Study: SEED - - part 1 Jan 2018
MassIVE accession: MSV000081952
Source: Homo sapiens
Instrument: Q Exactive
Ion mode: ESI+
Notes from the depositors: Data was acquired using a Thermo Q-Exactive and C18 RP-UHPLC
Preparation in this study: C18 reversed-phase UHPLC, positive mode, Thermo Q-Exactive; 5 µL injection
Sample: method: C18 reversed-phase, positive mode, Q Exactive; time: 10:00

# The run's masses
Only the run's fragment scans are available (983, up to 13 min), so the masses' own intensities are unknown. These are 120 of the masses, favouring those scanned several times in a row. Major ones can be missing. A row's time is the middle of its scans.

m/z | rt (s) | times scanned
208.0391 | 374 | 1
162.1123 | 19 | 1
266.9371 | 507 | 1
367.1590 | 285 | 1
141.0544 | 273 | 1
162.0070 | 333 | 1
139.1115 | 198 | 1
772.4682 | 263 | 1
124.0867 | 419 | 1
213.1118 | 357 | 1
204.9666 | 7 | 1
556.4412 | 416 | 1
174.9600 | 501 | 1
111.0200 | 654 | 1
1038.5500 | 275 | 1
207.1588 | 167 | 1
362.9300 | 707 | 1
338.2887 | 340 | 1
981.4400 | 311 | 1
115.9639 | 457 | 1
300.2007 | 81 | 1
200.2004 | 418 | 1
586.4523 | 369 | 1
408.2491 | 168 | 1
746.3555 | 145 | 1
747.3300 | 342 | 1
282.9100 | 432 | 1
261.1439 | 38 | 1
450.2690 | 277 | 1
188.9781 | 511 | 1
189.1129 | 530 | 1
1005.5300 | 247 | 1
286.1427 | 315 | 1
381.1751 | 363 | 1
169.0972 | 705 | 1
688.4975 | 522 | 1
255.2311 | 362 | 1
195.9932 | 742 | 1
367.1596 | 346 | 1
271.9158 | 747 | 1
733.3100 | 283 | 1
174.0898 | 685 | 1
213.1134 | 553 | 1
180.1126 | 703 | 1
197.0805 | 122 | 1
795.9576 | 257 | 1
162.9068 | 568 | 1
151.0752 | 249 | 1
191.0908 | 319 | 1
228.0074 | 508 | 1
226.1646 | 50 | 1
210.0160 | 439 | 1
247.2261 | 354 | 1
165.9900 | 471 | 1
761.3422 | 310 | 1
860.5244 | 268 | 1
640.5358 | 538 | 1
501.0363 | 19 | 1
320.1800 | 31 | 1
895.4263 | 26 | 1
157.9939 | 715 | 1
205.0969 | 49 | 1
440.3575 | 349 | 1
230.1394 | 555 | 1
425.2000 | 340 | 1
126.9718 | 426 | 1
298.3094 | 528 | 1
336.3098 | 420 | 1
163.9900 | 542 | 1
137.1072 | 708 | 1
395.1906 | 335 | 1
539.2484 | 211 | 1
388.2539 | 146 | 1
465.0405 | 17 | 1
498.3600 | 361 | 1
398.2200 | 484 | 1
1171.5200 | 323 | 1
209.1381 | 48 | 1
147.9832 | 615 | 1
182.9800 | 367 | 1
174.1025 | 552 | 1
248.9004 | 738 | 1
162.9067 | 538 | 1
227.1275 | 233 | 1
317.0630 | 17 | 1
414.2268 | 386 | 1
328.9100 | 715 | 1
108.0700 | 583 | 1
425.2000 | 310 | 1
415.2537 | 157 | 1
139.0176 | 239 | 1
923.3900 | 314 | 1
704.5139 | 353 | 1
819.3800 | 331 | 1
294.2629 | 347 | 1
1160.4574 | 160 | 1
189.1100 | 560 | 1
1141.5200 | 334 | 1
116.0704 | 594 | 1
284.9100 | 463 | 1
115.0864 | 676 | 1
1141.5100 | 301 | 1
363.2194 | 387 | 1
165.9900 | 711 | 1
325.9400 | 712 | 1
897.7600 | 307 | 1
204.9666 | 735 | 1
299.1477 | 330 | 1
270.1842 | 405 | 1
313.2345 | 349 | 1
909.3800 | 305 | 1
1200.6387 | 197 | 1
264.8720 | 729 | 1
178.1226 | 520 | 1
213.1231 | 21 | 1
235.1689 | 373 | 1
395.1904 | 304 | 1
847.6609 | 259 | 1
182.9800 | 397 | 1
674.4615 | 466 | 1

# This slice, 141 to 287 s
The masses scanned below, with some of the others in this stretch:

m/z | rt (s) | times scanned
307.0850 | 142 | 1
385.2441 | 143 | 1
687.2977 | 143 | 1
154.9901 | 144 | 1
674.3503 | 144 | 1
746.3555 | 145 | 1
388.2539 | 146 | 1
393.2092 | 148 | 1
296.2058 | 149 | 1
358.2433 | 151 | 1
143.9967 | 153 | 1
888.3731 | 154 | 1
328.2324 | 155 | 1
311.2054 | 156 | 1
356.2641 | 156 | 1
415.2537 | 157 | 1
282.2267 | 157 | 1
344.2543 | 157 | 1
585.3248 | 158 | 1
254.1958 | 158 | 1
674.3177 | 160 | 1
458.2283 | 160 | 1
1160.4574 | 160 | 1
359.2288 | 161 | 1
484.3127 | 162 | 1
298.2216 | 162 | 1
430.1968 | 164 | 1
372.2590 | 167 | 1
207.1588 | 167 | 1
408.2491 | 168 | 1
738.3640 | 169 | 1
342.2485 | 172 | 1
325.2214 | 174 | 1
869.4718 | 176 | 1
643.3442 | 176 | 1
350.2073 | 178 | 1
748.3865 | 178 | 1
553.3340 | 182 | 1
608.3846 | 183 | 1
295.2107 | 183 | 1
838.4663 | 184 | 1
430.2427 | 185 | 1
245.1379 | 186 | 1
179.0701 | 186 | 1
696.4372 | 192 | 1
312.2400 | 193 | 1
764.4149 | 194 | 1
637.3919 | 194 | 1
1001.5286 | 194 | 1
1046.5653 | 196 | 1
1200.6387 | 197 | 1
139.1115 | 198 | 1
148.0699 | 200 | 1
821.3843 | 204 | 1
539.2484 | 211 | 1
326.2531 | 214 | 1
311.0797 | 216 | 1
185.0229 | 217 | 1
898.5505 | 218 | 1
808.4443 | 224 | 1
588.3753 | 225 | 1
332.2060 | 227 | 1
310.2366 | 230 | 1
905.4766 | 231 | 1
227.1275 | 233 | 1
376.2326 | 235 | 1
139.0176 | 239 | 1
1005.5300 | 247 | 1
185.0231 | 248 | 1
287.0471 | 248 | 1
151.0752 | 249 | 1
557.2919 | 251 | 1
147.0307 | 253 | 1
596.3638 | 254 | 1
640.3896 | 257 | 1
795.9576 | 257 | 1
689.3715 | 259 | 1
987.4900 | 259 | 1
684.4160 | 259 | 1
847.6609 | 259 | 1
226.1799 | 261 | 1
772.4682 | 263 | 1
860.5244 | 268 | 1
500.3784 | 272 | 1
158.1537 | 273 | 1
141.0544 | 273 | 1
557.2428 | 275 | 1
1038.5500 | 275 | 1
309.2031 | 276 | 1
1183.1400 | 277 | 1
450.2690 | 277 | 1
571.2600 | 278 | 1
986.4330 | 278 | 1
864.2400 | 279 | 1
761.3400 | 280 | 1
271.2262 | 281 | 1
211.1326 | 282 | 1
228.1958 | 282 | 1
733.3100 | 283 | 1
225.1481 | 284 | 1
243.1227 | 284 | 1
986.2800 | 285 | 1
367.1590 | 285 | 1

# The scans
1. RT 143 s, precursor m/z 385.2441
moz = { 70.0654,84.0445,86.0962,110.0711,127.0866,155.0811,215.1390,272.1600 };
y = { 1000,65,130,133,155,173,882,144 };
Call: C18H33N4O5+; most likely C18H32N4O5 as [M+H]+. No structure assigned. Estimated probability 0.98. Likely class: Polypeptides.
Fragment ions: 70.0654 C4H8N+; 84.0445 C4H6NO+; 86.0962 C5H12N+; 110.0711 C5H8N3+; 127.0866 C6H11N2O+; 155.0811 C7H11N2O2+; 215.1390 C10H19N2O3+; 272.1600 C12H22N3O4+
Candidates for C18H32N4O5 [M+H]+, with the chance of each: 11% CC(C)CC(N)C(=O)NCC(=O)N1CCCC1C(=O)NC(C(=O)O)C(C)C (in silico); 9% CCC(C)C(N)C(=O)NCC(=O)N1CCCC1C(=O)NC(C(=O)O)C(C)C (in silico); 80% none of these

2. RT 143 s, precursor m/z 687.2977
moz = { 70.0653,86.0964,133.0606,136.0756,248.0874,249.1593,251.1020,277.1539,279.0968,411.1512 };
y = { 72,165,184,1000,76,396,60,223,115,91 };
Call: C32H43N6O11+; most likely C32H42N6O11 as [M+H]+. No structure assigned. Estimated probability 1.00.
Fragment ions: 70.0653 C4H8N+; 86.0964 C5H12N+; 133.0606 C4H9N2O3+; 136.0756 C8H10NO+; 248.0874 C8H14N3O6+; 249.1593 C14H21N2O2+; 251.1020 C12H15N2O4+; 277.1539 C15H21N2O3+; 279.0968 C13H15N2O5+; 411.1512 C17H23N4O8+

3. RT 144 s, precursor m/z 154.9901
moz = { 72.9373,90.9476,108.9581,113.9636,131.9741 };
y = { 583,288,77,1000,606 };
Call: Reads as inorganic or metal-containing ion. Estimated probability 0.80.

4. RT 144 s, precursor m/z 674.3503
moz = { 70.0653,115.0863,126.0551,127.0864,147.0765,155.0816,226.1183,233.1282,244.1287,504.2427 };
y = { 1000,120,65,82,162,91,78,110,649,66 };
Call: [M+H]+ of C32H47N7O9; a weak lead is CC(N)C(=O)NC(C(=O)N1CCCC1C(=O)NC(Cc1ccc(O)cc1)C(=O)N1CCCC1C(=O)NC(CCC(N)=O)C(=O)O)C(C)C or something close to it. Estimated probability 0.53. Likely class: Carboxylic acids and derivatives.
Fragment ions: 70.0653 C4H8N+; 115.0863 C5H11N2O+; 126.0551 C6H8NO2+; 127.0864 C6H11N2O+; 147.0765 C5H11N2O3+; 155.0816 C7H11N2O2+; 226.1183 C10H16N3O3+; 233.1282 C13H17N2O2+; 244.1287 C10H18N3O4+

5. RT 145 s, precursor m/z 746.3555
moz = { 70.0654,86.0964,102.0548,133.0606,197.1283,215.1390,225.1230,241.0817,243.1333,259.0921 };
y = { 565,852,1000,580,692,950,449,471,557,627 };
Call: C31H52N7O14+; most likely C31H51N7O14 as [M+H]+. No structure assigned. Estimated probability 0.73.
Fragment ions: 70.0654 C4H8N+; 86.0964 C5H12N+; 102.0548 C4H8NO2+; 133.0606 C4H9N2O3+; 197.1283 C10H17N2O2+; 215.1390 C10H19N2O3+; 225.1230 C11H17N2O3+; 241.0817 C10H13N2O5+; 243.1333 C11H19N2O4+; 259.0921 C10H15N2O6+
Candidates for C31H51N7O14 [M+H]+, with the chance of each: 9% CCC(C)C(N)C(=O)NC(CCC(N)=O)C(=O)NC(CC(C)C)C(=O)NC(CCC(=O)O)C(=O)NC(CCC(=O)O)C(=O)NC(CC(=O)O)C(=O)O (in silico); 8% CC(C)CC(NC(=O)C(NC(=O)CNC(=O)C1CCCN1C(=O)C(N)CCC(=O)O)C(C)O)C(=O)NC(C(=O)NC(CCC(=O)O)C(=O)O)C(C)O; 4% CCC(C)C(NC(=O)C(NC(=O)C(CCC(N)=O)NC(=O)C(CC(=O)O)NC(=O)C(CCC(=O)O)NC(=O)C(N)CCC(=O)O)C(C)CC)C(=O)O (in silico); 79% none of these

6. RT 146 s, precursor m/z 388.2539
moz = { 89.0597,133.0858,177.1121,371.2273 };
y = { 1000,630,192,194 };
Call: Best structure, with high confidence: Octaethylene glycol, OCCOCCOCCOCCOCCOCCOCCOCCO (C16H34O9, [M+NH4]+). Estimated probability 0.90. Likely class: Organooxygen compounds.
Fragment ions: 89.0597 C4H9O2+ (piece *CCOCCO); 133.0858 C6H13O3+ (piece *CCOCCOCCO); 177.1121 C8H17O4+ (piece *CCOCCOCCOCCO); 371.2273 C16H35O9+ (NH3 lost)
Candidates for C16H34O9 [M+NH4]+, with the chance of each: 90% Octaethylene glycol, OCCOCCOCCOCCOCCOCCOCCOCCO; 10% none of these

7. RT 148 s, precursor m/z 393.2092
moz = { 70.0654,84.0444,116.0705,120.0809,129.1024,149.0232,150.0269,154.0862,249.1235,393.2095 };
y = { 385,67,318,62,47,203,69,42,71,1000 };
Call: Elutes with scan 6, and together they fit one molecule, C16H34O9, as [M+NH4]+ there and [M+Na]+ here. Going by this scan only: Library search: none. No formula scored well. Fragments with one fitting formula: 154.0862 C8H12NO2+, 129.1024 C6H13N2O+, 120.0809 C8H10N+, 116.0705 C5H10NO2+, 84.0444 C4H6NO+, 70.0654 C4H8N+. Possible markers: 120.0809 (phenylalanine immonium), 84.0444 (glutamate or glutamine fragment), 70.0654 (proline immonium).

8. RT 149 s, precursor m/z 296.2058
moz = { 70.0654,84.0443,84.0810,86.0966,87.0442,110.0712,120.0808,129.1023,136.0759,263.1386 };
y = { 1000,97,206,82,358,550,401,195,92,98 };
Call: Tentative composition C13H30NO6+. This scan alone may not settle the call. Estimated probability 0.81.
Fragment ions: 87.0442 C4H7O2+

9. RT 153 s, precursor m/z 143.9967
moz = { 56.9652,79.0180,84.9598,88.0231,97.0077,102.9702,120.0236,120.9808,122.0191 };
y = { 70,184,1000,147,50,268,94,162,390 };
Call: Reads as inorganic or metal-containing ion. This scan alone may not settle the call. Estimated probability 0.78.

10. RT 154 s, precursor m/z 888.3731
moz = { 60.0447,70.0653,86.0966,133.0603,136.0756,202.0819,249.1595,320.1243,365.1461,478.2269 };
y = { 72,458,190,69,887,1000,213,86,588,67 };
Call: C39H54N9O15+; most likely C39H53N9O15 as [M+H]+. No structure assigned. Estimated probability 0.78.
Fragment ions: 60.0447 C2H6NO+; 70.0653 C4H8N+; 86.0966 C5H12N+; 133.0603 C4H9N2O3+; 136.0756 C8H10NO+; 202.0819 C7H12N3O4+; 249.1595 C14H21N2O2+

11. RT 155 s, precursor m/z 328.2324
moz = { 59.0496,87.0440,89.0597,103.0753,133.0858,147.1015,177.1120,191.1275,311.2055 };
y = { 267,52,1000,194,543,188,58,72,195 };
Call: C14H34NO7+; most likely C14H30O7 as [M+NH4]+. No structure assigned. Estimated probability 0.99. Likely class: Organooxygen compounds.
Fragment ions: 59.0496 C3H7O+; 87.0440 C4H7O2+; 89.0597 C4H9O2+; 103.0753 C5H11O2+; 133.0858 C6H13O3+; 147.1015 C7H15O3+; 177.1120 C8H17O4+; 311.2055 C14H31O7+ (NH3 lost)
Candidates for C14H30O7 [M+NH4]+, with the chance of each: 10% OCCCOCCOCCOCCOCCOCCCO; 5% OCCCOCCCOCCOCCOCCOCCO (in silico); 4% CC(O)COC(C)COCCOCCOCCOCCO (in silico); 81% none of these

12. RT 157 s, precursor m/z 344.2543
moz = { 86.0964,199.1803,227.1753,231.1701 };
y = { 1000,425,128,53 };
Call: C17H34N3O4+; most likely C17H33N3O4 as [M+H]+. No structure assigned. Estimated probability 1.00.
Fragment ions: 86.0964 C5H12N+; 199.1803 C11H23N2O+; 227.1753 C12H23N2O2+; 231.1701 C11H23N2O3+
Candidates for C17H33N3O4 [M+H]+, with the chance of each: 18% Ile-Ile-Val, CCC(C)C(N)C(=O)NC(C(=O)NC(C(=O)O)C(C)C)C(C)CC; 7% Leu-Ile-Val, CCC(C)C(NC(=O)C(N)CC(C)C)C(=O)NC(C(=O)O)C(C)C; 7% Ile-Leu-Val, CCC(C)C(N)C(=O)NC(CC(C)C)C(=O)NC(C(=O)O)C(C)C; 5% Leu-Leu-Val, CC(C)CC(N)C(=O)NC(CC(C)C)C(=O)NC(C(=O)O)C(C)C; 63% none of these

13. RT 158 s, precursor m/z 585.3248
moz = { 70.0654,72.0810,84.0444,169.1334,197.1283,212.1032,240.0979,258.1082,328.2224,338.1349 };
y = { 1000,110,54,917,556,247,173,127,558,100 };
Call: [M+H]+ of C26H44N6O9; a weak lead is CC(C)CC(NC(=O)C(NC(=O)C1CCCN1C(=O)C(CCC(=O)O)NC(=O)C(N)CCC(N)=O)C(C)C)C(=O)O or something close to it. Estimated probability 0.52.
Fragment ions: 70.0654 C4H8N+; 72.0810 C4H10N+; 84.0444 C4H6NO+; 169.1334 C9H17N2O+; 197.1283 C10H17N2O2+; 212.1032 C9H14N3O3+; 240.0979 C10H14N3O4+; 258.1082 C10H16N3O5+; 328.2224 C16H30N3O4+; 338.1349 C15H20N3O6+
Candidates for C26H44N6O9 [M+H]+, with the chance of each: 10% CC(C)CC(NC(=O)C(NC(=O)C1CCCN1C(=O)C(CCC(=O)O)NC(=O)C(N)CCC(N)=O)C(C)C)C(=O)O; 90% none of these

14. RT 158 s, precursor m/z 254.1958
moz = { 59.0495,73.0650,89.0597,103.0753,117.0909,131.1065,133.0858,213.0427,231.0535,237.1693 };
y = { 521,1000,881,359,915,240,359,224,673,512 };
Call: C11H28NO5+; most likely C11H24O5 as [M+NH4]+. No structure assigned. Estimated probability 0.99. Likely class: Organooxygen compounds.
Fragment ions: 59.0495 C3H7O+; 73.0650 C4H9O+; 89.0597 C4H9O2+; 103.0753 C5H11O2+; 117.0909 C6H13O2+; 131.1065 C7H15O2+; 133.0858 C6H13O3+; 237.1693 C11H25O5+ (NH3 lost)

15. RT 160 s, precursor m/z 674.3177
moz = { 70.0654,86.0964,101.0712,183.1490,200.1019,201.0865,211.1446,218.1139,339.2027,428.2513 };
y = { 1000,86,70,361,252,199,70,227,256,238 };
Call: C28H48N7O10S+; most likely C28H47N7O10S as [M+H]+. No structure assigned. Estimated probability 0.96. Likely class: Polypeptides.
Fragment ions: 70.0654 C4H8N+; 86.0964 C5H12N+; 101.0712 C4H9N2O+; 183.1490 C10H19N2O+; 201.0865 C8H13N2O4+; 211.1446 C11H19N2O2+

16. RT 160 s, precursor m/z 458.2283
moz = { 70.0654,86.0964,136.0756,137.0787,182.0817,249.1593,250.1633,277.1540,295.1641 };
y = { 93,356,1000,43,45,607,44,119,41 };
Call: C24H32N3O6+; most likely C24H31N3O6 as [M+H]+. No structure assigned. Estimated probability 1.00. Likely class: Polypeptides.
Fragment ions: 70.0654 C4H8N+; 86.0964 C5H12N+; 136.0756 C8H10NO+; 182.0817 C9H12NO3+; 249.1593 C14H21N2O2+; 277.1540 C15H21N2O3+; 295.1641 C15H23N2O4+
Candidates for C24H31N3O6 [M+H]+, with the chance of each: 45% Tyr-Leu-Tyr, CC(C)CC(NC(=O)C(N)Cc1ccc(O)cc1)C(=O)NC(Cc1ccc(O)cc1)C(=O)O; 55% none of these

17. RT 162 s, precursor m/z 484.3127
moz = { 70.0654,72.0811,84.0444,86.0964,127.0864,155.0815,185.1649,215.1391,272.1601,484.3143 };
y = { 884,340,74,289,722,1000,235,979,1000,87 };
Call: C23H42N5O6+; most likely C23H41N5O6 as [M+H]+. No structure assigned. Estimated probability 0.99. Likely class: Polypeptides.
Fragment ions: 70.0654 C4H8N+; 72.0811 C4H10N+; 84.0444 C4H6NO+; 86.0964 C5H12N+; 127.0864 C6H11N2O+; 155.0815 C7H11N2O2+; 185.1649 C10H21N2O+; 215.1391 C10H19N2O3+; 272.1601 C12H22N3O4+; 484.3143 C23H42N5O6+ (precursor)
Candidates for C23H41N5O6 [M+H]+, with the chance of each: 47% CC(C)CC(NC(=O)C(N)C(C)C)C(=O)NCC(=O)N1CCCC1C(=O)NC(C(=O)O)C(C)C; 4% CCC(C)C(NC(=O)C(N)C(C)C)C(=O)NCC(=O)N1CCCC1C(=O)NC(C(=O)O)C(C)C (in silico); 4% CCC(C)C(N)C(=O)NC(C(=O)NCC(=O)N1CCCC1C(=O)NC(C(=O)O)C(C)C)C(C)C (in silico); 45% none of these

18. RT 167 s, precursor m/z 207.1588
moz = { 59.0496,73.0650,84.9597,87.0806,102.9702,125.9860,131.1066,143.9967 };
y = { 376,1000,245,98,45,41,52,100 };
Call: C10H23O4+; most likely C10H22O4 as [M+H]+. No structure assigned. Estimated probability 0.97.
Fragment ions: 59.0496 C3H7O+; 73.0650 C4H9O+; 87.0806 C5H11O+; 131.1066 C7H15O2+ (C3H8O2 lost)
Candidates for C10H22O4 [M+H]+, with the chance of each: 44% COCC(C)OCC(C)OCC(C)O; 4% 2-[2-(2-methoxypropoxy)propoxy]propan-1-ol, COC(C)COC(C)COC(C)CO; 52% none of these

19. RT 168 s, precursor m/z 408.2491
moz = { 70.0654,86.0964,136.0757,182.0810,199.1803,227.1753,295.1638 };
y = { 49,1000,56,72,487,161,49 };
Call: [M+H]+ of C21H33N3O5; a weak lead is Ile-Ile-Tyr, CCC(C)C(N)C(=O)NC(C(=O)NC(Cc1ccc(O)cc1)C(=O)O)C(C)CC or something close to it. Estimated probability 0.53. Likely class: Polypeptides.
Fragment ions: 70.0654 C4H8N+; 86.0964 C5H12N+; 136.0757 C8H10NO+; 182.0810 C9H12NO3+; 199.1803 C11H23N2O+; 227.1753 C12H23N2O2+; 295.1638 C15H23N2O4+
Candidates for C21H33N3O5 [M+H]+, with the chance of each: 14% Ile-Ile-Tyr, CCC(C)C(N)C(=O)NC(C(=O)NC(Cc1ccc(O)cc1)C(=O)O)C(C)CC; 8% Ile-Leu-Tyr, CCC(C)C(N)C(=O)NC(CC(C)C)C(=O)NC(Cc1ccc(O)cc1)C(=O)O; 6% Leu-Leu-Tyr, CC(C)CC(N)C(=O)NC(CC(C)C)C(=O)NC(Cc1ccc(O)cc1)C(=O)O; 6% Leu-Ile-Tyr, CCC(C)C(NC(=O)C(N)CC(C)C)C(=O)NC(Cc1ccc(O)cc1)C(=O)O; 66% none of these

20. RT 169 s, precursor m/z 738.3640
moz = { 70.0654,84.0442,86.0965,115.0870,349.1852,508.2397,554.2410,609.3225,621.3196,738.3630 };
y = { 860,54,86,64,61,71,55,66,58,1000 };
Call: C31H53N7NaO12+; most likely C31H53N7O12 as [M+Na]+. No structure assigned. Estimated probability 0.86. Likely class: Polypeptides. This ion alone may not settle the call.
Fragment ions: 70.0654 C4H8N+; 84.0442 C4H6NO+; 86.0965 C5H12N+; 115.0870 C5H11N2O+; 609.3225 C26H46N6NaO9+; 621.3196 C27H46N6NaO9+; 738.3630 C31H53N7NaO12+ (precursor)

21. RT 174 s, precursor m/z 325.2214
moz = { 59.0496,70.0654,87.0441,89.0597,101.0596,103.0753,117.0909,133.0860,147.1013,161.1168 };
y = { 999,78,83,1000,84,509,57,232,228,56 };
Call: C15H33O7+; most likely C15H32O7 as [M+H]+. No structure assigned. Estimated probability 0.99. Likely class: Organooxygen compounds.
Fragment ions: 59.0496 C3H7O+; 87.0441 C4H7O2+; 89.0597 C4H9O2+; 101.0596 C5H9O2+; 103.0753 C5H11O2+; 117.0909 C6H13O2+; 133.0860 C6H13O3+; 147.1013 C7H15O3+; 161.1168 C8H17O3+
Candidates for C15H32O7 [M+H]+, with the chance of each: 6% OCCCOCCCOCCCOCCOCCOCCO (in silico); 5% CCOCCOCCOCCOCCOCCOCCOC; 3% COCCOCCCOCCOCCOCCOCCOC (in silico); 86% none of these

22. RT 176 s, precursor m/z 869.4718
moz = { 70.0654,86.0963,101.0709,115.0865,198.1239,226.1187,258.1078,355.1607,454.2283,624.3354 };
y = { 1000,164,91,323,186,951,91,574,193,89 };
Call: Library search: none. No formula scored well. Fragments with one fitting formula: 115.0865 C5H11N2O+, 101.0709 C4H9N2O+, 86.0963 C5H12N+, 70.0654 C4H8N+. Possible markers: 86.0963 (leucine or isoleucine immonium), 70.0654 (proline immonium).

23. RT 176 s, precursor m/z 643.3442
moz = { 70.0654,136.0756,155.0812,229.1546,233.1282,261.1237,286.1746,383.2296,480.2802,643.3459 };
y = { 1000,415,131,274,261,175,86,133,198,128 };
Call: C32H47N6O8+; most likely C32H46N6O8 as [M+H]+. No structure assigned. Estimated probability 1.00. Likely class: Polypeptides.
Fragment ions: 70.0654 C4H8N+; 136.0756 C8H10NO+; 155.0812 C7H11N2O2+; 229.1546 C11H21N2O3+; 233.1282 C13H17N2O2+; 261.1237 C14H17N2O3+; 383.2296 C18H31N4O5+; 480.2802 C23H38N5O6+; 643.3459 C32H47N6O8+ (precursor)
Candidates for C32H46N6O8 [M+H]+, with the chance of each: 9% CCC(C)C(NC(=O)C1CCCN1C(=O)CNC(=O)C1CCCN1C(=O)C1CCCN1C(=O)C(N)Cc1ccc(O)cc1)C(=O)O (in silico); 7% CC(C)CC(NC(=O)C1CCCN1C(=O)CNC(=O)C1CCCN1C(=O)C1CCCN1C(=O)C(N)Cc1ccc(O)cc1)C(=O)O (in silico); 84% none of these

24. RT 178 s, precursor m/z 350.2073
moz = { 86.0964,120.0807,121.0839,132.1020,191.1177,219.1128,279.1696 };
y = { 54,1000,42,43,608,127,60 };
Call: C18H28N3O4+; most likely C18H27N3O4 as [M+H]+. No structure assigned. Estimated probability 0.98.
Fragment ions: 86.0964 C5H12N+; 120.0807 C8H10N+; 132.1020 C6H14NO2+; 191.1177 C11H15N2O+; 219.1128 C12H15N2O2+; 279.1696 C15H23N2O3+ (C3H5NO lost)
Candidates for C18H27N3O4 [M+H]+, with the chance of each: 16% Ala-Phe-Leu, CC(C)CC(NC(=O)C(Cc1ccccc1)NC(=O)C(C)N)C(=O)O; 12% Ala-Phe-Ile, CCC(C)C(NC(=O)C(Cc1ccccc1)NC(=O)C(C)N)C(=O)O; 72% none of these

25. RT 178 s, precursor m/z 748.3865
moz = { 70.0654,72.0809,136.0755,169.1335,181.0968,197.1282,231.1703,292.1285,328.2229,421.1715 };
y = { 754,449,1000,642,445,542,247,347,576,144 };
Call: [M+H]+ of C35H53N7O11; a weak lead is CC(C)CC(NC(=O)C(NC(=O)C1CCCN1C(=O)C(CCC(=O)O)NC(=O)C(CCC(N)=O)NC(=O)C(N)Cc1ccc(O)cc1)C(C)C)C(=O)O or something close to it. Estimated probability 0.54. Likely class: Carboxylic acids and derivatives.
Fragment ions: 70.0654 C4H8N+; 72.0809 C4H10N+; 136.0755 C8H10NO+; 169.1335 C9H17N2O+; 181.0968 C9H13N2O2+; 197.1282 C10H17N2O2+; 231.1703 C11H23N2O3+; 292.1285 C14H18N3O4+

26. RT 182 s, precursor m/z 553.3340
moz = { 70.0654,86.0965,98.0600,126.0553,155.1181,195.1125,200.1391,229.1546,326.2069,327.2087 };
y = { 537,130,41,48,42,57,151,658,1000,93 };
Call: [M+H]+ of C26H44N6O7; a weak lead is CCC(C)C(NC(=O)C(N)CC(N)=O)C(=O)N1CCCC1C(=O)N1CCCC1C(=O)NC(CC(C)C)C(=O)O or something close to it. Estimated probability 0.53. Likely class: Polypeptides.
Fragment ions: 70.0654 C4H8N+; 86.0965 C5H12N+; 98.0600 C5H8NO+; 126.0553 C6H8NO2+; 155.1181 C8H15N2O+; 195.1125 C10H15N2O2+; 200.1391 C9H18N3O2+; 229.1546 C11H21N2O3+; 326.2069 C16H28N3O4+

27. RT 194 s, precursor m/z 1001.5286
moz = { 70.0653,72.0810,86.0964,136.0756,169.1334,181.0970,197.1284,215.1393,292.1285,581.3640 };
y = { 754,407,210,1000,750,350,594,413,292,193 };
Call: [M+H]+ of C47H72N10O14; probably CC(C)CC(NC(=O)C(NC(=O)C1CCCN1C(=O)C(CCC(=O)O)NC(=O)C(CCC(N)=O)NC(=O)C(N)Cc1ccc(O)cc1)C(C)C)C(=O)NCC(=O)N1CCCC1C(=O)NC(C(=O)O)C(C)C or a near isomer. Estimated probability 0.73. Likely class: Carboxylic acids and derivatives.
Fragment ions: 70.0653 C4H8N+; 72.0810 C4H10N+; 86.0964 C5H12N+; 136.0756 C8H10NO+; 169.1334 C9H17N2O+; 181.0970 C9H13N2O2+; 197.1284 C10H17N2O2+; 215.1393 C10H19N2O3+; 292.1285 C14H18N3O4+

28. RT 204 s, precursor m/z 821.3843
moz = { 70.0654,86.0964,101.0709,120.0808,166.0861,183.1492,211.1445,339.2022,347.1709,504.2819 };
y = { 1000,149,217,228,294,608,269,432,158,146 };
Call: [M+H]+ of C37H56N8O11S; a weak lead is CCC(C)C(NC(=O)C1CCCN1C(=O)C(CCSC)NC(=O)C(N)CC(=O)O)C(=O)NC(CCC(N)=O)C(=O)NC(C)C(=O)NC(Cc1ccccc1)C(=O)O or something close to it. Estimated probability 0.51. Likely class: Carboxylic acids and derivatives.
Fragment ions: 70.0654 C4H8N+; 86.0964 C5H12N+; 101.0709 C4H9N2O+; 120.0808 C8H10N+; 183.1492 C10H19N2O+
Candidates for C37H56N8O11S [M+H]+, with the chance of each: 20% CCC(C)C(NC(=O)C1CCCN1C(=O)C(CCSC)NC(=O)C(N)CC(=O)O)C(=O)NC(CCC(N)=O)C(=O)NC(C)C(=O)NC(Cc1ccccc1)C(=O)O; 80% none of these

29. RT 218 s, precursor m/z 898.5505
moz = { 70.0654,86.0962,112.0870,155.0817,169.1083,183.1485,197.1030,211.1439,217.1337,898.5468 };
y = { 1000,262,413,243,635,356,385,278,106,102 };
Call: [M+H]+ of C44H71N11O9; a weak lead is CCC(C)C(NC(=O)C1CCCN1C(=O)C(Cc1ccccc1)NC(=O)C1CCCN1C(=O)CNC(=O)C(N)CCCN=C(N)N)C(=O)NC(CC(C)C)C(=O)NC(C(=O)O)C(C)C or something close to it. Estimated probability 0.50. Likely class: Polypeptides.
Fragment ions: 70.0654 C4H8N+; 86.0962 C5H12N+; 112.0870 C5H10N3+; 155.0817 C7H11N2O2+; 169.1083 C7H13N4O+; 183.1485 C10H19N2O+; 197.1030 C8H13N4O2+; 211.1439 C11H19N2O2+; 217.1337 C13H17N2O+; 898.5468 C44H72N11O9+ (precursor)
Candidates for C44H71N11O9 [M+H]+, with the chance of each: 15% CCC(C)C(NC(=O)C1CCCN1C(=O)C(Cc1ccccc1)NC(=O)C1CCCN1C(=O)CNC(=O)C(N)CCCN=C(N)N)C(=O)NC(CC(C)C)C(=O)NC(C(=O)O)C(C)C; 4% CCC(C)C(NC(=O)C(NC(=O)C1CCCN1C(=O)C(Cc1ccccc1)NC(=O)C1CCCN1C(=O)CNC(=O)C(N)CCCN=C(N)N)C(C)CC)C(=O)NC(C(=O)O)C(C)C; 3% CC(C)CC(NC(=O)C(CC(C)C)NC(=O)C1CCCN1C(=O)C(Cc1ccccc1)NC(=O)C1CCCN1C(=O)CNC(=O)C(N)CCCN=C(N)N)C(=O)NC(C(=O)O)C(C)C (in silico); 78% none of these

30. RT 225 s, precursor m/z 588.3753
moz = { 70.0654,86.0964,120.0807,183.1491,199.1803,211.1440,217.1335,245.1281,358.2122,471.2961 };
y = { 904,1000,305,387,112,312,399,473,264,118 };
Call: [M+H]+ of C31H49N5O6; a weak lead is CCC(C)C(NC(=O)C1CCCN1C(=O)C(N)Cc1ccccc1)C(=O)NC(CC(C)C)C(=O)NC(C(=O)O)C(C)C or something close to it. Estimated probability 0.53. Likely class: Polypeptides.
Fragment ions: 70.0654 C4H8N+; 86.0964 C5H12N+; 120.0807 C8H10N+; 183.1491 C10H19N2O+; 199.1803 C11H23N2O+; 211.1440 C11H19N2O2+; 217.1335 C13H17N2O+; 245.1281 C14H17N2O2+; 358.2122 C20H28N3O3+; 471.2961 C26H39N4O4+

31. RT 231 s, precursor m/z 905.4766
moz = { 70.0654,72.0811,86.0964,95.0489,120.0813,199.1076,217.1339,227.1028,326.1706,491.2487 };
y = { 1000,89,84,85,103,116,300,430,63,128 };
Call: [M+H]+ of C46H64N8O11; a weak lead is CC(NC(=O)C(N)C(C)C)C(=O)N1CCCC1C(=O)NC(Cc1ccccc1)C(=O)N1CCCC1C(=O)NC(CCC(=O)O)C(=O)NC(C(=O)NC(Cc1ccccc1)C(=O)O)C(C)C or something close to it. Estimated probability 0.52. Likely class: Carboxylic acids and derivatives.
Fragment ions: 70.0654 C4H8N+; 72.0811 C4H10N+; 86.0964 C5H12N+; 95.0489 C6H7O+; 120.0813 C8H10N+; 199.1076 C9H15N2O3+; 217.1339 C13H17N2O+
Candidates for C46H64N8O11 [M+H]+, with the chance of each: 33% CC(NC(=O)C(N)C(C)C)C(=O)N1CCCC1C(=O)NC(Cc1ccccc1)C(=O)N1CCCC1C(=O)NC(CCC(=O)O)C(=O)NC(C(=O)NC(Cc1ccccc1)C(=O)O)C(C)C; 4% CC(NC(=O)C(NC(=O)C(N)Cc1ccccc1)C(C)C)C(=O)N1CCCC1C(=O)NC(Cc1ccccc1)C(=O)N1CCCC1C(=O)NC(CCC(=O)O)C(=O)NC(C(=O)O)C(C)C; 63% none of these

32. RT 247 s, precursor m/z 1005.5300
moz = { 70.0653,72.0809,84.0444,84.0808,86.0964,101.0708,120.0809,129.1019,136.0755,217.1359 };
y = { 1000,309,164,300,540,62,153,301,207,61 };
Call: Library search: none. No formula scored well. Fragments with one fitting formula: 136.0755 C8H10NO+, 129.1019 C6H13N2O+, 120.0809 C8H10N+, 101.0708 C4H9N2O+, 86.0964 C5H12N+, 84.0808 C5H10N+, 84.0444 C4H6NO+, 72.0809 C4H10N+, 70.0653 C4H8N+. Possible markers: 136.0755 (tyrosine immonium), 120.0809 (phenylalanine immonium), 86.0964 (leucine or isoleucine immonium).

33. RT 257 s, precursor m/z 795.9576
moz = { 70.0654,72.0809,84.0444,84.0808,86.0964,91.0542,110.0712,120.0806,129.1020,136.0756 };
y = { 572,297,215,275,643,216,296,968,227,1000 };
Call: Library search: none. No formula scored well. Fragments with one fitting formula: 136.0756 C8H10NO+, 129.1020 C6H13N2O+, 120.0806 C8H10N+, 110.0712 C5H8N3+, 91.0542 C7H7+, 86.0964 C5H12N+, 84.0808 C5H10N+, 84.0444 C4H6NO+, 72.0809 C4H10N+, 70.0654 C4H8N+. Possible markers: 136.0756 (tyrosine immonium), 120.0806 (phenylalanine immonium), 110.0712 (histidine immonium).

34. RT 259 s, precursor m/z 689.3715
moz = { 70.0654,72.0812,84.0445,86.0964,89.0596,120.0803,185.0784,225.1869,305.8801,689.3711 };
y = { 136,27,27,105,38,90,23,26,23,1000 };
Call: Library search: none. No formula scored well. Fragments with one fitting formula: 120.0803 C8H10N+, 89.0596 C4H9O2+, 86.0964 C5H12N+, 84.0445 C4H6NO+, 72.0812 C4H10N+, 70.0654 C4H8N+. Possible markers: 120.0803 (phenylalanine immonium), 89.0596 (polyethylene glycol unit), 86.0964 (leucine or isoleucine immonium).

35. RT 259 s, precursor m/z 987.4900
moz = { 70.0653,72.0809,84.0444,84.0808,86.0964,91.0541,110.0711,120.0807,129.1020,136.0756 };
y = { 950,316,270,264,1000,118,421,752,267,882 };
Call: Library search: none. No formula scored well. Fragments with one fitting formula: 136.0756 C8H10NO+, 129.1020 C6H13N2O+, 120.0807 C8H10N+, 110.0711 C5H8N3+, 91.0541 C7H7+, 86.0964 C5H12N+, 84.0808 C5H10N+, 84.0444 C4H6NO+, 72.0809 C4H10N+, 70.0653 C4H8N+. Possible markers: 136.0756 (tyrosine immonium), 120.0807 (phenylalanine immonium), 110.0711 (histidine immonium).

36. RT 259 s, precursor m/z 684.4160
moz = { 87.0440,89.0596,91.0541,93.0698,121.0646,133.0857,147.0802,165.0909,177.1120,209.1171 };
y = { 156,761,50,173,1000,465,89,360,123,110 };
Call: [M+NH4]+ of C32H58O14; best candidate, uncertain: OCCOCCOCCOCCOCCOCCOCCOCCOCCOCCOCCOCCOCCOc1ccccc1. Estimated probability 0.61. Likely class: Phenol ethers.
Fragment ions: 87.0440 C4H7O2+; 89.0596 C4H9O2+; 91.0541 C7H7+; 93.0698 C7H9+; 121.0646 C8H9O+; 133.0857 C6H13O3+; 147.0802 C10H11O+; 165.0909 C10H13O2+; 177.1120 C8H17O4+; 209.1171 C12H17O3+
Candidates for C32H58O14 [M+NH4]+, with the chance of each: 61% OCCOCCOCCOCCOCCOCCOCCOCCOCCOCCOCCOCCOCCOc1ccccc1; 39% none of these

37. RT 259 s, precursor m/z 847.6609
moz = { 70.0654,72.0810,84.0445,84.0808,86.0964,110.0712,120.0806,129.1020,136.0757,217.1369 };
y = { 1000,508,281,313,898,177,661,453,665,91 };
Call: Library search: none. No formula scored well. Fragments with one fitting formula: 136.0757 C8H10NO+, 129.1020 C6H13N2O+, 120.0806 C8H10N+, 110.0712 C5H8N3+, 86.0964 C5H12N+, 84.0808 C5H10N+, 84.0445 C4H6NO+, 72.0810 C4H10N+, 70.0654 C4H8N+. Possible markers: 136.0757 (tyrosine immonium), 120.0806 (phenylalanine immonium), 110.0712 (histidine immonium).

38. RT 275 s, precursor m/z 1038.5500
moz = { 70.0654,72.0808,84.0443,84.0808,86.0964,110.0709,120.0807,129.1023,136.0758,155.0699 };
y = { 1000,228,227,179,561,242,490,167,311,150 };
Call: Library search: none. No formula scored well. Fragments with one fitting formula: 136.0758 C8H10NO+, 129.1023 C6H13N2O+, 120.0807 C8H10N+, 110.0709 C5H8N3+, 86.0964 C5H12N+, 84.0808 C5H10N+, 84.0443 C4H6NO+, 72.0808 C4H10N+, 70.0654 C4H8N+. Possible markers: 136.0758 (tyrosine immonium), 120.0807 (phenylalanine immonium), 110.0709 (histidine immonium).

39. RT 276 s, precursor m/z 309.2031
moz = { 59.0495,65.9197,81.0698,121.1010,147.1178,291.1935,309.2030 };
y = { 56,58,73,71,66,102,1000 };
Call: Tentative composition C16H30NaO4+. Estimated probability 0.73.
Fragment ions: 59.0495 C3H7O+; 81.0698 C6H9+; 121.1010 C9H13+; 291.1935 C16H28NaO3+ (H2O lost); 309.2030 C16H30NaO4+ (precursor)

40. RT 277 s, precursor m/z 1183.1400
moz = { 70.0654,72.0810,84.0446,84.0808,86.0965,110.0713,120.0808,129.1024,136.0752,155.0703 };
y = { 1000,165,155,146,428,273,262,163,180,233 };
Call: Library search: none. No formula scored well. Fragments with one fitting formula: 155.0703 C8H11O3+, 129.1024 C6H13N2O+, 120.0808 C8H10N+, 110.0713 C5H8N3+, 86.0965 C5H12N+, 84.0808 C5H10N+, 84.0446 C4H6NO+, 72.0810 C4H10N+, 70.0654 C4H8N+. Possible markers: 120.0808 (phenylalanine immonium), 110.0713 (histidine immonium), 86.0965 (leucine or isoleucine immonium).

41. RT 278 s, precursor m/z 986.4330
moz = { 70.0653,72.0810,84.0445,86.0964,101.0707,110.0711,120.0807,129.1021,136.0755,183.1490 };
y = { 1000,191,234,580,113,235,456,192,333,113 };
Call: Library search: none. No formula scored well. Fragments with one fitting formula: 136.0755 C8H10NO+, 129.1021 C6H13N2O+, 120.0807 C8H10N+, 110.0711 C5H8N3+, 101.0707 C4H9N2O+, 86.0964 C5H12N+, 84.0445 C4H6NO+, 72.0810 C4H10N+, 70.0653 C4H8N+. Possible markers: 136.0755 (tyrosine immonium), 120.0807 (phenylalanine immonium), 110.0711 (histidine immonium).

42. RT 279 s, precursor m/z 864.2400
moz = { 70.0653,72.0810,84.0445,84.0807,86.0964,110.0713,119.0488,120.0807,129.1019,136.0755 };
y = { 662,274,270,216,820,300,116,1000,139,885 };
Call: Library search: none. No formula scored well. Fragments with one fitting formula: 136.0755 C8H10NO+, 120.0807 C8H10N+, 110.0713 C5H8N3+, 86.0964 C5H12N+, 84.0807 C5H10N+, 84.0445 C4H6NO+, 72.0810 C4H10N+, 70.0653 C4H8N+. Possible markers: 136.0755 (tyrosine immonium), 120.0807 (phenylalanine immonium), 110.0713 (histidine immonium).

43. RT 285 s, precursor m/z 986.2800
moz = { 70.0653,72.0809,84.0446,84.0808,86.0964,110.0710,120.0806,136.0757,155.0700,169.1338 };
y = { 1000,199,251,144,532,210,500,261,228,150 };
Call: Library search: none. No formula scored well. Fragments with one fitting formula: 169.1338 C9H17N2O+, 155.0700 C8H11O3+, 136.0757 C8H10NO+, 120.0806 C8H10N+, 110.0710 C5H8N3+, 86.0964 C5H12N+, 84.0808 C5H10N+, 84.0446 C4H6NO+, 72.0809 C4H10N+, 70.0653 C4H8N+. Possible markers: 136.0757 (tyrosine immonium), 120.0806 (phenylalanine immonium), 110.0710 (histidine immonium).

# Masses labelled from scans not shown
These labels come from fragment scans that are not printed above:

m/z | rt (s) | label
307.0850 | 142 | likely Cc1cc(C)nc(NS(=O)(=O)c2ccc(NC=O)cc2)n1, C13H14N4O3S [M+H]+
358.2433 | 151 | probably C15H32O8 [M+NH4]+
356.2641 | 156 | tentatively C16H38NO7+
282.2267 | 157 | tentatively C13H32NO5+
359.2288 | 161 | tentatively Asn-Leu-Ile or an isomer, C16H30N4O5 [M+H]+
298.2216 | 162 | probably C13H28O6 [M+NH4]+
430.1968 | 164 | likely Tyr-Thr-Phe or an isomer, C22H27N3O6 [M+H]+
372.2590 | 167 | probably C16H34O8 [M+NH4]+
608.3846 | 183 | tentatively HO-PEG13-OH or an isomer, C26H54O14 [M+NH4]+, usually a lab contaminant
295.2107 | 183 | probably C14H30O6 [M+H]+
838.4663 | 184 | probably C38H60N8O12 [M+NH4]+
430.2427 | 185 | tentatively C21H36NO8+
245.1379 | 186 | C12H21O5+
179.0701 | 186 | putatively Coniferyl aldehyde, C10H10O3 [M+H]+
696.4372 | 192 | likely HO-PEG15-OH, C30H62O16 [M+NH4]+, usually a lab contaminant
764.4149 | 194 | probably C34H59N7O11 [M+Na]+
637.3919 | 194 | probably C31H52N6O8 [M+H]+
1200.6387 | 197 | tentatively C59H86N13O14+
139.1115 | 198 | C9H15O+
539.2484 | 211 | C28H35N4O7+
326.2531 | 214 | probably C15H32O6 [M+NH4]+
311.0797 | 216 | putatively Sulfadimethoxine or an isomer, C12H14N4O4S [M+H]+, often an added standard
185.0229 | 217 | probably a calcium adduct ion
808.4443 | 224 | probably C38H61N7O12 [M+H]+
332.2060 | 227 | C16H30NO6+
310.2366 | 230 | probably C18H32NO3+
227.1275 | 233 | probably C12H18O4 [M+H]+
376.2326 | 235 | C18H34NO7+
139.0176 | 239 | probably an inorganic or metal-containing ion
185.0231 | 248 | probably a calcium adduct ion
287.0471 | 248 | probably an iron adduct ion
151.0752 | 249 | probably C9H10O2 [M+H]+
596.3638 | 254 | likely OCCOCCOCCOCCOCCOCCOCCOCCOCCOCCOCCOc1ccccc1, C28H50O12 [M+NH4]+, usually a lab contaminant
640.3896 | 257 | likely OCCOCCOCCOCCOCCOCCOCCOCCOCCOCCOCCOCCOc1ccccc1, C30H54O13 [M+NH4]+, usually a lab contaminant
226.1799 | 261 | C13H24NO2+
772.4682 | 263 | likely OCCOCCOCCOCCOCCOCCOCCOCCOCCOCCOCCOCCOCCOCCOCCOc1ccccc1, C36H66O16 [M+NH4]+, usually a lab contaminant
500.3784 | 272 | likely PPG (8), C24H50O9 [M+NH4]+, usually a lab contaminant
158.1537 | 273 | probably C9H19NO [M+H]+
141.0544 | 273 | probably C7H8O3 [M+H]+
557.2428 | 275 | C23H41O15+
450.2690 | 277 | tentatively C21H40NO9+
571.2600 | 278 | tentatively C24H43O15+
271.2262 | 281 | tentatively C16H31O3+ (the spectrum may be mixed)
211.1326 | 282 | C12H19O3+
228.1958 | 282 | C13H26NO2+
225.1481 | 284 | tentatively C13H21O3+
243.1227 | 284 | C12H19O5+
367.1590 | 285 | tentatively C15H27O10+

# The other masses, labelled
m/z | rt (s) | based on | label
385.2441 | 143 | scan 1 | probably C18H32N4O5 [M+H]+
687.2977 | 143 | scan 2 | probably C32H42N6O11 [M+H]+
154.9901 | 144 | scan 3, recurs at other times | probably an inorganic or metal-containing ion (perhaps background, or a peak's tail)
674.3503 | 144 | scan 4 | tentatively CC(N)C(=O)NC(C(=O)N1CCCC1C(=O)NC(Cc1ccc(O)cc1)C(=O)N1CCCC1C(=O)NC(CCC(N)=O)C(=O)O)C(C)C or an isomer, C32H47N7O9 [M+H]+
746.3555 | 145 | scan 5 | probably C31H51N7O14 [M+H]+
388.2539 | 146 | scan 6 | Octaethylene glycol, C16H34O9 [M+NH4]+, usually a lab contaminant
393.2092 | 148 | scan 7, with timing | probably [M+Na]+ of the molecule that gives 388.2539 (Octaethylene glycol), usually a lab contaminant
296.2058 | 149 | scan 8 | tentatively C13H30NO6+
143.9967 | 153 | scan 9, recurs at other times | probably an inorganic or metal-containing ion (perhaps background, or a peak's tail)
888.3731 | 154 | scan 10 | probably C39H53N9O15 [M+H]+
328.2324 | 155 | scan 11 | probably C14H30O7 [M+NH4]+
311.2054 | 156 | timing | probably [M+H]+ of the molecule that gives 328.2324 (C14H30O7)
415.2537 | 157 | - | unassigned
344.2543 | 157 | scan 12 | probably C17H33N3O4 [M+H]+
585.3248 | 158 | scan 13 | tentatively CC(C)CC(NC(=O)C(NC(=O)C1CCCN1C(=O)C(CCC(=O)O)NC(=O)C(N)CCC(N)=O)C(C)C)C(=O)O or an isomer, C26H44N6O9 [M+H]+
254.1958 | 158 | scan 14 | probably C11H24O5 [M+NH4]+
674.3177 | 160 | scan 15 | probably C28H47N7O10S [M+H]+
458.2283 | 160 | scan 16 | probably C24H31N3O6 [M+H]+
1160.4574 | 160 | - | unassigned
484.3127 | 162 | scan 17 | probably C23H41N5O6 [M+H]+
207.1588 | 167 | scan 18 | probably C10H22O4 [M+H]+
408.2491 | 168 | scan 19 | tentatively Ile-Ile-Tyr or an isomer, C21H33N3O5 [M+H]+
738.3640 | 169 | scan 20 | probably C31H53N7O12 [M+Na]+
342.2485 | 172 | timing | probably [M+NH4]+ of the molecule that gives 325.2214 (C15H32O7)
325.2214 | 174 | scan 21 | probably C15H32O7 [M+H]+
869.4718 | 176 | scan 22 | unassigned
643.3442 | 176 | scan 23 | probably C32H46N6O8 [M+H]+
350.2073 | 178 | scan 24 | probably C18H27N3O4 [M+H]+
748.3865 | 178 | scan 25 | tentatively CC(C)CC(NC(=O)C(NC(=O)C1CCCN1C(=O)C(CCC(=O)O)NC(=O)C(CCC(N)=O)NC(=O)C(N)Cc1ccc(O)cc1)C(C)C)C(=O)O or an isomer, C35H53N7O11 [M+H]+
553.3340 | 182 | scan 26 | tentatively CCC(C)C(NC(=O)C(N)CC(N)=O)C(=O)N1CCCC1C(=O)N1CCCC1C(=O)NC(CC(C)C)C(=O)O or an isomer, C26H44N6O7 [M+H]+
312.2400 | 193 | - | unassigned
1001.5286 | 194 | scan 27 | likely CC(C)CC(NC(=O)C(NC(=O)C1CCCN1C(=O)C(CCC(=O)O)NC(=O)C(CCC(N)=O)NC(=O)C(N)Cc1ccc(O)cc1)C(C)C)C(=O)NCC(=O)N1CCCC1C(=O)NC(C(=O)O)C(C)C or an isomer, C47H72N10O14 [M+H]+
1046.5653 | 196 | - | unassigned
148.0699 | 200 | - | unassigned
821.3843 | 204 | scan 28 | tentatively CCC(C)C(NC(=O)C1CCCN1C(=O)C(CCSC)NC(=O)C(N)CC(=O)O)C(=O)NC(CCC(N)=O)C(=O)NC(C)C(=O)NC(Cc1ccccc1)C(=O)O or an isomer, C37H56N8O11S [M+H]+
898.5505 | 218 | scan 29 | tentatively CCC(C)C(NC(=O)C1CCCN1C(=O)C(Cc1ccccc1)NC(=O)C1CCCN1C(=O)CNC(=O)C(N)CCCN=C(N)N)C(=O)NC(CC(C)C)C(=O)NC(C(=O)O)C(C)C or an isomer, C44H71N11O9 [M+H]+
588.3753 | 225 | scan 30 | tentatively CCC(C)C(NC(=O)C1CCCN1C(=O)C(N)Cc1ccccc1)C(=O)NC(CC(C)C)C(=O)NC(C(=O)O)C(C)C or an isomer, C31H49N5O6 [M+H]+
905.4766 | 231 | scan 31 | tentatively CC(NC(=O)C(N)C(C)C)C(=O)N1CCCC1C(=O)NC(Cc1ccccc1)C(=O)N1CCCC1C(=O)NC(CCC(=O)O)C(=O)NC(C(=O)NC(Cc1ccccc1)C(=O)O)C(C)C or an isomer, C46H64N8O11 [M+H]+
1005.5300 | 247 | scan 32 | unassigned
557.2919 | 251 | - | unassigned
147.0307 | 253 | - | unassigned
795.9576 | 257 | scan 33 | unassigned
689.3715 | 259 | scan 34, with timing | probably [M+Na]+ of the molecule that gives 684.4160 (C32H58O14), usually a lab contaminant
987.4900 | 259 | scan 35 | unassigned
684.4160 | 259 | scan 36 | tentatively OCCOCCOCCOCCOCCOCCOCCOCCOCCOCCOCCOCCOCCOc1ccccc1, C32H58O14 [M+NH4]+, usually a lab contaminant
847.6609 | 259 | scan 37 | unassigned
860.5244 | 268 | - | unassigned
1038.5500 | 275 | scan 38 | unassigned
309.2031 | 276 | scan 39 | tentatively C16H30NaO4+
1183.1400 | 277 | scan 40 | unassigned
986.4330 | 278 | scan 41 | unassigned
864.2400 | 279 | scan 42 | unassigned
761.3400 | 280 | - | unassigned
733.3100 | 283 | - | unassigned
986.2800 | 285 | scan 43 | unassigned

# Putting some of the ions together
- At 146 s, 2 masses probably come from one molecule, Octaethylene glycol (C16H34O9), usually a lab contaminant: 388.2539 [M+NH4]+ and 393.2092 [M+Na]+.
- At 155 s, 2 masses probably come from one molecule, C14H30O7: 328.2324 [M+NH4]+ and 311.2054 [M+H]+.
- At 174 s, 2 masses probably come from one molecule, C15H32O7: 325.2214 [M+H]+ and 342.2485 [M+NH4]+.
- At 259 s, 2 masses probably come from one molecule, tentatively OCCOCCOCCOCCOCCOCCOCCOCCOCCOCCOCCOCCOCCOc1ccccc1 (C32H58O14), usually a lab contaminant: 684.4160 [M+NH4]+ and 689.3715 [M+Na]+.